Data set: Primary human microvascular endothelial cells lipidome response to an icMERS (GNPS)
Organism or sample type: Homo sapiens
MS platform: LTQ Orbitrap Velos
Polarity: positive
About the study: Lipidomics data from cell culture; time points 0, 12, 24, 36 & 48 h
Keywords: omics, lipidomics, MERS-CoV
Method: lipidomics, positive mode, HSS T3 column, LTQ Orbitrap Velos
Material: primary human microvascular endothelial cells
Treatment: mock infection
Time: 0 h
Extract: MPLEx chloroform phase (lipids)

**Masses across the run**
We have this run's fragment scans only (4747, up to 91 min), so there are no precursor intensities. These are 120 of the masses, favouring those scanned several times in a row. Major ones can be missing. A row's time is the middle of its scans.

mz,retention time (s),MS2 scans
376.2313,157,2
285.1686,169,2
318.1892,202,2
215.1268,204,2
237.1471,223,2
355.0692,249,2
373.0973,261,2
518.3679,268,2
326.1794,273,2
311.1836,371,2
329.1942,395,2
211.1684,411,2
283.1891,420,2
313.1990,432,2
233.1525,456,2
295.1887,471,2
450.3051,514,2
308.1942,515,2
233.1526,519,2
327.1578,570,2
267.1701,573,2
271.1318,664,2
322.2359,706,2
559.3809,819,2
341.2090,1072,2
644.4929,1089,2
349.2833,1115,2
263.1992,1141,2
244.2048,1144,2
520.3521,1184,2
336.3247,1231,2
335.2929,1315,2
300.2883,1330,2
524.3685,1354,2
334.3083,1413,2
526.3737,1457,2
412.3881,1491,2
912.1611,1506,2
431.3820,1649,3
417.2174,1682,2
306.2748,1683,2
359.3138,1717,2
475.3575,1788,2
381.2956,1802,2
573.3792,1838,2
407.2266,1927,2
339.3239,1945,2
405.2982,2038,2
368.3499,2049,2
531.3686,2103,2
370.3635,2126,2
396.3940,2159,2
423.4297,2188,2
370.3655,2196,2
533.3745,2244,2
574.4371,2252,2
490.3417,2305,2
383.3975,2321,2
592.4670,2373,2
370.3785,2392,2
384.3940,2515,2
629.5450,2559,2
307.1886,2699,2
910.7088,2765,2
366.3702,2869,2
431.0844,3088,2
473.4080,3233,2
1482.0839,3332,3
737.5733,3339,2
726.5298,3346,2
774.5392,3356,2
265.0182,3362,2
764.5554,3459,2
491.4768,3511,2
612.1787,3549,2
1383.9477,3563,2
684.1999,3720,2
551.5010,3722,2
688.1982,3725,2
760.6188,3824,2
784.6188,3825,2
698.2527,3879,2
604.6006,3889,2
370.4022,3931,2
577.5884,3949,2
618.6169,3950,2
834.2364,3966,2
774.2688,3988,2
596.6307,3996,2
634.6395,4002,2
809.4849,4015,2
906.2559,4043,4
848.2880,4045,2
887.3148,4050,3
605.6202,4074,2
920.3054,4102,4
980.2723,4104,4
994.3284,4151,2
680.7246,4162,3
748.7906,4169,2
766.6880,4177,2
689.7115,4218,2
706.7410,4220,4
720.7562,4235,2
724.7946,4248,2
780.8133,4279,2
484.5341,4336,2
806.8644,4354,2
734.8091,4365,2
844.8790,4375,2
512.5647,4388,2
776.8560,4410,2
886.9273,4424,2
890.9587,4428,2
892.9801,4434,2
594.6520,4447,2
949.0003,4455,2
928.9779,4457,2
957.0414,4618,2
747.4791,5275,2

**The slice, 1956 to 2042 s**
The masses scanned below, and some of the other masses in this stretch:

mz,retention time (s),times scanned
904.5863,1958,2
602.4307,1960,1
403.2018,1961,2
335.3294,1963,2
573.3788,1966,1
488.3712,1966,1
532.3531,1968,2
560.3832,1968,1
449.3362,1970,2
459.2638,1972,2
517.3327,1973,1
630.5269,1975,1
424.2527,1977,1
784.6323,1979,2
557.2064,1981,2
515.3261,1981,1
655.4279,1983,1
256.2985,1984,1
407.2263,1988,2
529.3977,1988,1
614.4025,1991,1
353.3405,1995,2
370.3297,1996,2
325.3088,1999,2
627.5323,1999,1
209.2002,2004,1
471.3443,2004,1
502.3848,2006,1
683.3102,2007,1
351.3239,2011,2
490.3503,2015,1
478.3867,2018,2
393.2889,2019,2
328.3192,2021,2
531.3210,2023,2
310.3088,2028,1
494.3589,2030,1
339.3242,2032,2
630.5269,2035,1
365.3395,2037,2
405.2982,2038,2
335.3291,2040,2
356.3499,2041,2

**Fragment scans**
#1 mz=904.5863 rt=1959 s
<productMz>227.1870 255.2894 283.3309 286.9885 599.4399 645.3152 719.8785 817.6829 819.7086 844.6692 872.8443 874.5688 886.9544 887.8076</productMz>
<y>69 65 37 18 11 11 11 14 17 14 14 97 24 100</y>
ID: Tentative composition C47H87NO13P+. Much of the strong signal is not assigned to this ion.

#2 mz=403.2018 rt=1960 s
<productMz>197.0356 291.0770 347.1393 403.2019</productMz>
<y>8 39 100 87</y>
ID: Neutral losses: C4H8 to 347.1393. Tentative composition C23H32O4P+.
Candidates for C23H31O4P [M+H]+, with the chance of each:
Cc1cc2c(c(C(C)(C)C)c1)OP(=O)(O)Oc1c(cc(C)cc1C(C)(C)C)C2 0.24
other 0.76

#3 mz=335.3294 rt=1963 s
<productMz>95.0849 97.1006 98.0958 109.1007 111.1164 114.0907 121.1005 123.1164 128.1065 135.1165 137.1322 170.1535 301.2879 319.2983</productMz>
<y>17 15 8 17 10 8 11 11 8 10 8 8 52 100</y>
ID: Tentative composition C23H43O+. Another ion of the same compound would help confirm this.

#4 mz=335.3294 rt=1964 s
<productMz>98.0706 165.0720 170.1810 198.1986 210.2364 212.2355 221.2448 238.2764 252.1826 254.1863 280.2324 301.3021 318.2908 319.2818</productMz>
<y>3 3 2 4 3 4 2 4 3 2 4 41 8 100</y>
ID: Tentative composition C23H43O+. Another ion of the same compound would help confirm this. Much of the strong signal is not assigned to this ion.

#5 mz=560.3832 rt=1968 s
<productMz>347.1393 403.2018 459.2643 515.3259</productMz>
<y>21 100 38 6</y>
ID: Ranked ion formulas (unconfirmed): C33H55NO4P+ 0.85. If right, neutral C33H54NO4P, [M+H]+.

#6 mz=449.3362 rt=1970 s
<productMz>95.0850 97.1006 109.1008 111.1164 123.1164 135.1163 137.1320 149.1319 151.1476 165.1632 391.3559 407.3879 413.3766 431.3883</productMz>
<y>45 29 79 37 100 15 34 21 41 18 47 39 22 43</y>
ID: Low-mass fragments fit 151.1476 C11H19+, 123.1164 C9H15+, 111.1164 C8H15+, 109.1008 C8H13+, 95.0850 C7H11+.

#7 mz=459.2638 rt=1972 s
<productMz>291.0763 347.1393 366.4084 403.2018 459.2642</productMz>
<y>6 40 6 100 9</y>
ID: Neutral losses: C4H8 to 403.2018. Tentative composition C27H40O4P+.

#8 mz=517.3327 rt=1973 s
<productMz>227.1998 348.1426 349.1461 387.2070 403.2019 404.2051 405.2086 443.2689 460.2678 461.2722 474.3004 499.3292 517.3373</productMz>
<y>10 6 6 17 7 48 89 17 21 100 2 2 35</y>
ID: Neutral losses: C4H8 to 461.2722. Tentative composition C31H48O4P+. The selected precursor is its M+2 isotope peak.

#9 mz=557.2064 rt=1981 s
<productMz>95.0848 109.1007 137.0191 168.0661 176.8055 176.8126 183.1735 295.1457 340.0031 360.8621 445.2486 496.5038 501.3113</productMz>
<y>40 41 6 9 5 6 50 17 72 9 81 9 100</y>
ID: Low-mass fragments fit 109.1007 C8H13+, 95.0848 C7H11+.

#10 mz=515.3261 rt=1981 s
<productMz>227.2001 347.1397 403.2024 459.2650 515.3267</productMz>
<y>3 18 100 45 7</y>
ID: Neutral losses: C4H8 to 459.2650. Ion C31H48O4P+, likely [M+H]+ of C31H47O4P; structure open.

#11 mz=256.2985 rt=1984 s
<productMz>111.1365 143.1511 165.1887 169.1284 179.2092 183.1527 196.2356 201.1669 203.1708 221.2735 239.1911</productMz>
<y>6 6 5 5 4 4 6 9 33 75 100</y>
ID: Tentative composition C17H38N+. Much of the strong signal is not assigned to this ion.

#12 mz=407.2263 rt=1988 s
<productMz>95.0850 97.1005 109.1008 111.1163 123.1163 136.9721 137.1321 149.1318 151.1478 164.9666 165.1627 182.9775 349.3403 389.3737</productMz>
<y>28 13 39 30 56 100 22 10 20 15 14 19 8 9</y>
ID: Ion C20H39O4S2+, likely [M+H]+ of C20H38O4S2; structure open.

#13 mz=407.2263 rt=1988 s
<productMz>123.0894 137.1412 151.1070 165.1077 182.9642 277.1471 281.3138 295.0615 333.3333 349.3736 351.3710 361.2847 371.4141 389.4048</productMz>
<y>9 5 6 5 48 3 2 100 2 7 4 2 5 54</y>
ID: Tentative composition C20H39O4S2+. A better scan would help confirm this. Much of the strong signal is not assigned to this ion.

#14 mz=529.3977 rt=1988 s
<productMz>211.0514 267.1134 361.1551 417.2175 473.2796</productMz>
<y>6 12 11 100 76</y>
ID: Tentative composition C32H53N2O4+. Another ion of the same compound would help confirm this. Much of the strong signal is not assigned to this ion.

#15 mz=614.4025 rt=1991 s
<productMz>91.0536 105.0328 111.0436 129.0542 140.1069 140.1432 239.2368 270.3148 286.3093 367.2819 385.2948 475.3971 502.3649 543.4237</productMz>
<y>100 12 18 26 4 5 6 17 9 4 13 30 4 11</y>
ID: Ion C36H56NO7+, likely [M+NH4]+ of C36H52O7; structure open.
Candidates for C36H52O7 [M+NH4]+, with the chance of each:
CCCCCCCCCCCCCCCC(=O)OCC(O)C1OC(c2ccccc2)OC2COC(c3ccccc3)OC21 0.18
CC(C)CCCCCCCCCCCCC(=O)OCC(O)C1OC(c2ccccc2)OC2COC(c3ccccc3)OC21 0.10
other 0.72

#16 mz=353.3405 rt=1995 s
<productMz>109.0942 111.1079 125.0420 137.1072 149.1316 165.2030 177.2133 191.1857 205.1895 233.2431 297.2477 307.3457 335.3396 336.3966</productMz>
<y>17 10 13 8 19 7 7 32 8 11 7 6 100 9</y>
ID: Composition C23H45O2+; not identified further. A better scan would help confirm this. Much of the strong signal is not assigned to this ion.

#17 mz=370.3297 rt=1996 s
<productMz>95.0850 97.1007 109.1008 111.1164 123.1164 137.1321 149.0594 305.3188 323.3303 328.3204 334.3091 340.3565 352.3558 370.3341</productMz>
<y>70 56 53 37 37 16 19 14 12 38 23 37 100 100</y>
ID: Neutral losses: 2 H2O to 334.3091, C2H2O to 328.3204. Low-mass fragments fit 123.1164 C9H15+, 111.1164 C8H15+, 109.1008 C8H13+, 97.1007 C7H13+, 95.0850 C7H11+.

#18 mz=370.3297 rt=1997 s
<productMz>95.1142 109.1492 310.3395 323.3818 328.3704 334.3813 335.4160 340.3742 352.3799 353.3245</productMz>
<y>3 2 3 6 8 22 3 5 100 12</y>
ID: Tentative composition C22H44NO3+. Much of the strong signal is not assigned to this ion.

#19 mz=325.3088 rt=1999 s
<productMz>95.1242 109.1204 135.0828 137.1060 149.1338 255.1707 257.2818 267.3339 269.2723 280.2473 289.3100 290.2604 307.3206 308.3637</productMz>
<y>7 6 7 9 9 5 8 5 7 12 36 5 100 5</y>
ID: Composition C21H41O2+; not identified further. A better scan would help confirm this.

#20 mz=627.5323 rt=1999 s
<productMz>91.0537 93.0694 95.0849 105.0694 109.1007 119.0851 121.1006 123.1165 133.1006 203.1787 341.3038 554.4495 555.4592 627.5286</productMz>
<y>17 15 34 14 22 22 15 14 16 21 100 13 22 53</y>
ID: Low-mass fragments fit 133.1006 C10H13+, 119.0851 C9H11+, 109.1007 C8H13+, 95.0849 C7H11+, 91.0537 C7H7+. Ranked ion formulas (unconfirmed): C41H71O4+ 0.67. If right, neutral C41H70O4, [M+H]+.

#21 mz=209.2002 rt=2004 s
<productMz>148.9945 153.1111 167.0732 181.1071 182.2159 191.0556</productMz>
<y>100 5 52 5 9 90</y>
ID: Composition C13H25N2+; not identified further. A better scan would help confirm this. Much of the strong signal is not assigned to this ion.

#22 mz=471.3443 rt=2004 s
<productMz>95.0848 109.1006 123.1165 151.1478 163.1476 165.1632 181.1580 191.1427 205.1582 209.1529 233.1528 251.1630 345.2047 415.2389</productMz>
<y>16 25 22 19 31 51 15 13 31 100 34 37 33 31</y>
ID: Fragment formulas: 209.1529 C13H21O2+, 165.1632 C12H21+. Ion C30H47O4+, likely [M+H]+ of C30H46O4; structure open.

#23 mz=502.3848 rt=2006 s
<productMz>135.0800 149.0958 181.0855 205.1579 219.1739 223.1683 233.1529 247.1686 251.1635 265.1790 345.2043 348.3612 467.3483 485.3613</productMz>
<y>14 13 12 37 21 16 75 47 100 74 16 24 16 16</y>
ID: Neutral losses: H2O + NH3 to 467.3483. Ranked ion formulas (unconfirmed): C31H52NO4+ 0.67; C26H52N3O6+ 0.24. If C31H52NO4+: assigned ions: 348.3612 C24H46N+, 265.1790 C16H25O3+, 251.1635 C15H23O3+, 247.1686 C16H23O2+, 233.1529 C15H21O2+, 205.1579 C14H21O+.

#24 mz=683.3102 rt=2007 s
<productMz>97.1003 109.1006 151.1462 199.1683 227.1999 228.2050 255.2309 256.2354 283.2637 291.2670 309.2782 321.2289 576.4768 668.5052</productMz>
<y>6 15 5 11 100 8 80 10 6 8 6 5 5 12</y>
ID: Low-mass fragments fit 109.1006 C8H13+, 97.1003 C7H13+.

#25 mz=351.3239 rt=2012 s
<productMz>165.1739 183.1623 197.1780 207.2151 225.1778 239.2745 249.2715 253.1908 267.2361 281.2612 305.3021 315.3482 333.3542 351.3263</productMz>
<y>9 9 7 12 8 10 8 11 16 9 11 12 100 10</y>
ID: Composition C23H43O2+; not identified further. A better scan would help confirm this. Much of the strong signal is not assigned to this ion.

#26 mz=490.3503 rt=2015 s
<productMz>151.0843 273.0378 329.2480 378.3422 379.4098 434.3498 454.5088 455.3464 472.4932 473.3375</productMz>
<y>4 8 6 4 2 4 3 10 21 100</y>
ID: Tentative composition C29H48NO5+. A better scan would help confirm this. Much of the strong signal is not assigned to this ion.

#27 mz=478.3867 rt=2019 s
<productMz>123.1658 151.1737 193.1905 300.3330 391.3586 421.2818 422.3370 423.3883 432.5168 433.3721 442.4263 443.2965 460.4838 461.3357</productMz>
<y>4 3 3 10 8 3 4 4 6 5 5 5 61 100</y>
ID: Tentative composition C29H52NO4+. A better scan would help confirm this. Much of the strong signal is not assigned to this ion.

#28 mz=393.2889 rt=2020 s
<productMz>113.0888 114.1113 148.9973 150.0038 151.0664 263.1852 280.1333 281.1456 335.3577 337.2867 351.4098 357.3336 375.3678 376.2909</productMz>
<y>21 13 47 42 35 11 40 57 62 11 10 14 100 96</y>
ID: No annotation.

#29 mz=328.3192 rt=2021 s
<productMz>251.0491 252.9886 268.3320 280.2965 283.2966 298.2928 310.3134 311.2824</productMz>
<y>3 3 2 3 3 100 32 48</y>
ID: Composition C20H42NO2+; not identified further. A better scan would help confirm this.

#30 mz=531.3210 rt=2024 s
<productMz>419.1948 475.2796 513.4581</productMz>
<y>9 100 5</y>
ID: Tentative composition C34H39N6+. A better scan would help confirm this. Much of the strong signal is not assigned to this ion.

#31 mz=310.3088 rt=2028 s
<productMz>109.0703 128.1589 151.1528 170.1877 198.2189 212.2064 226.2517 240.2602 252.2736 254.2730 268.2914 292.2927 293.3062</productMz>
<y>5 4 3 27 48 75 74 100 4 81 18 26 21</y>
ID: Tentative composition C20H40NO+. A better scan would help confirm this.

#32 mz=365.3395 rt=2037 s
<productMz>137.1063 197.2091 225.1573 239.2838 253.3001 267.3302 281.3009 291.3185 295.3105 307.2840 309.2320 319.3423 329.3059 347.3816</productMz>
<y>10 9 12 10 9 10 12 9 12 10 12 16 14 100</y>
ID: Composition C24H45O2+; not identified further. A better scan would help confirm this. Much of the strong signal is not assigned to this ion.

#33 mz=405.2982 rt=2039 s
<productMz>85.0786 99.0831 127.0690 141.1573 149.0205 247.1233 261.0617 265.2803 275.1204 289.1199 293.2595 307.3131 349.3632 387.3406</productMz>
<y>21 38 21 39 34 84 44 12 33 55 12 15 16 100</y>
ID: Tentative composition C25H41O4+. A better scan would help confirm this. Much of the strong signal is not assigned to this ion.

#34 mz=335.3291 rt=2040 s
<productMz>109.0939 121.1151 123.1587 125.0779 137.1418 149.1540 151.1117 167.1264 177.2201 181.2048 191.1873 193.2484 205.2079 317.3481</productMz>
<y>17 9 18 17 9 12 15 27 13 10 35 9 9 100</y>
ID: Composition C23H43O+; not identified further. A better scan would help confirm this. Much of the strong signal is not assigned to this ion.

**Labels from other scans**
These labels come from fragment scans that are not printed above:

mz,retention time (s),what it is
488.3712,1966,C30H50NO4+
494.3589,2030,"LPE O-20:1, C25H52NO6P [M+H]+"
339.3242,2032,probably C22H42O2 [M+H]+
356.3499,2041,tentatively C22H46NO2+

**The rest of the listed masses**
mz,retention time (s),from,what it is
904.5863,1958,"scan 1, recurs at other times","tentatively C47H87NO13P+ (the spectrum may be mixed) (perhaps background, or a peak's tail)"
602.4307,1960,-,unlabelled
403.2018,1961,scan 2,tentatively C23H32O4P+
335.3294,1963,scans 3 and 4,tentatively C23H43O+
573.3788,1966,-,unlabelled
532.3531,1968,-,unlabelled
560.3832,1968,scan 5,unlabelled
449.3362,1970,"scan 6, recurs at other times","unlabelled (perhaps background, or a peak's tail)"
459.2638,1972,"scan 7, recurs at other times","tentatively C27H40O4P+ (perhaps background, or a peak's tail)"
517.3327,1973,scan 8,perhaps an isotope peak of C31H48O4P+
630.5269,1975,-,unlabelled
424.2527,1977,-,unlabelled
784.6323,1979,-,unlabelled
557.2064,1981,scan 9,unlabelled
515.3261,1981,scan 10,probably C31H47O4P [M+H]+
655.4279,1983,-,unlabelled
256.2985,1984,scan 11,tentatively C17H38N+ (the spectrum may be mixed)
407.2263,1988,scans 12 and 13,probably C20H38O4S2 [M+H]+
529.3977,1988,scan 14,tentatively C32H53N2O4+ (the spectrum may be mixed)
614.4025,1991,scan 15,probably C36H52O7 [M+NH4]+
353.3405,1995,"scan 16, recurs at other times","probably C23H45O2+ (the spectrum may be mixed) (perhaps background, or a peak's tail)"
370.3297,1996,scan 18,tentatively C22H44NO3+ (the spectrum may be mixed)
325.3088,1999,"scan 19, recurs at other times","probably C21H41O2+ (perhaps background, or a peak's tail)"
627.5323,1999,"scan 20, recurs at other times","unlabelled (perhaps background, or a peak's tail)"
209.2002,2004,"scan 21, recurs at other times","probably C13H25N2+ (the spectrum may be mixed) (perhaps background, or a peak's tail)"
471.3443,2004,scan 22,probably C30H46O4 [M+H]+
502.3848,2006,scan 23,unlabelled
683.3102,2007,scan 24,unlabelled
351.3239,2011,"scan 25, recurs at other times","probably C23H43O2+ (the spectrum may be mixed) (perhaps background, or a peak's tail)"
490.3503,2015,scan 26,tentatively C29H48NO5+ (the spectrum may be mixed)
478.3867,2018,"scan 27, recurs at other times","tentatively C29H52NO4+ (the spectrum may be mixed) (perhaps background, or a peak's tail)"
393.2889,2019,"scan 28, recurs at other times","unlabelled (perhaps background, or a peak's tail)"
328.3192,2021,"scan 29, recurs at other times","probably C20H42NO2+ (perhaps background, or a peak's tail)"
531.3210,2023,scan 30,tentatively C34H39N6+ (the spectrum may be mixed)
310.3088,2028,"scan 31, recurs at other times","tentatively C20H40NO+ (perhaps background, or a peak's tail)"
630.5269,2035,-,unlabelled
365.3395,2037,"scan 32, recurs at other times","probably C24H45O2+ (the spectrum may be mixed) (perhaps background, or a peak's tail)"
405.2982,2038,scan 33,tentatively C25H41O4+ (the spectrum may be mixed)
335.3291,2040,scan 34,probably C23H43O+ (the spectrum may be mixed)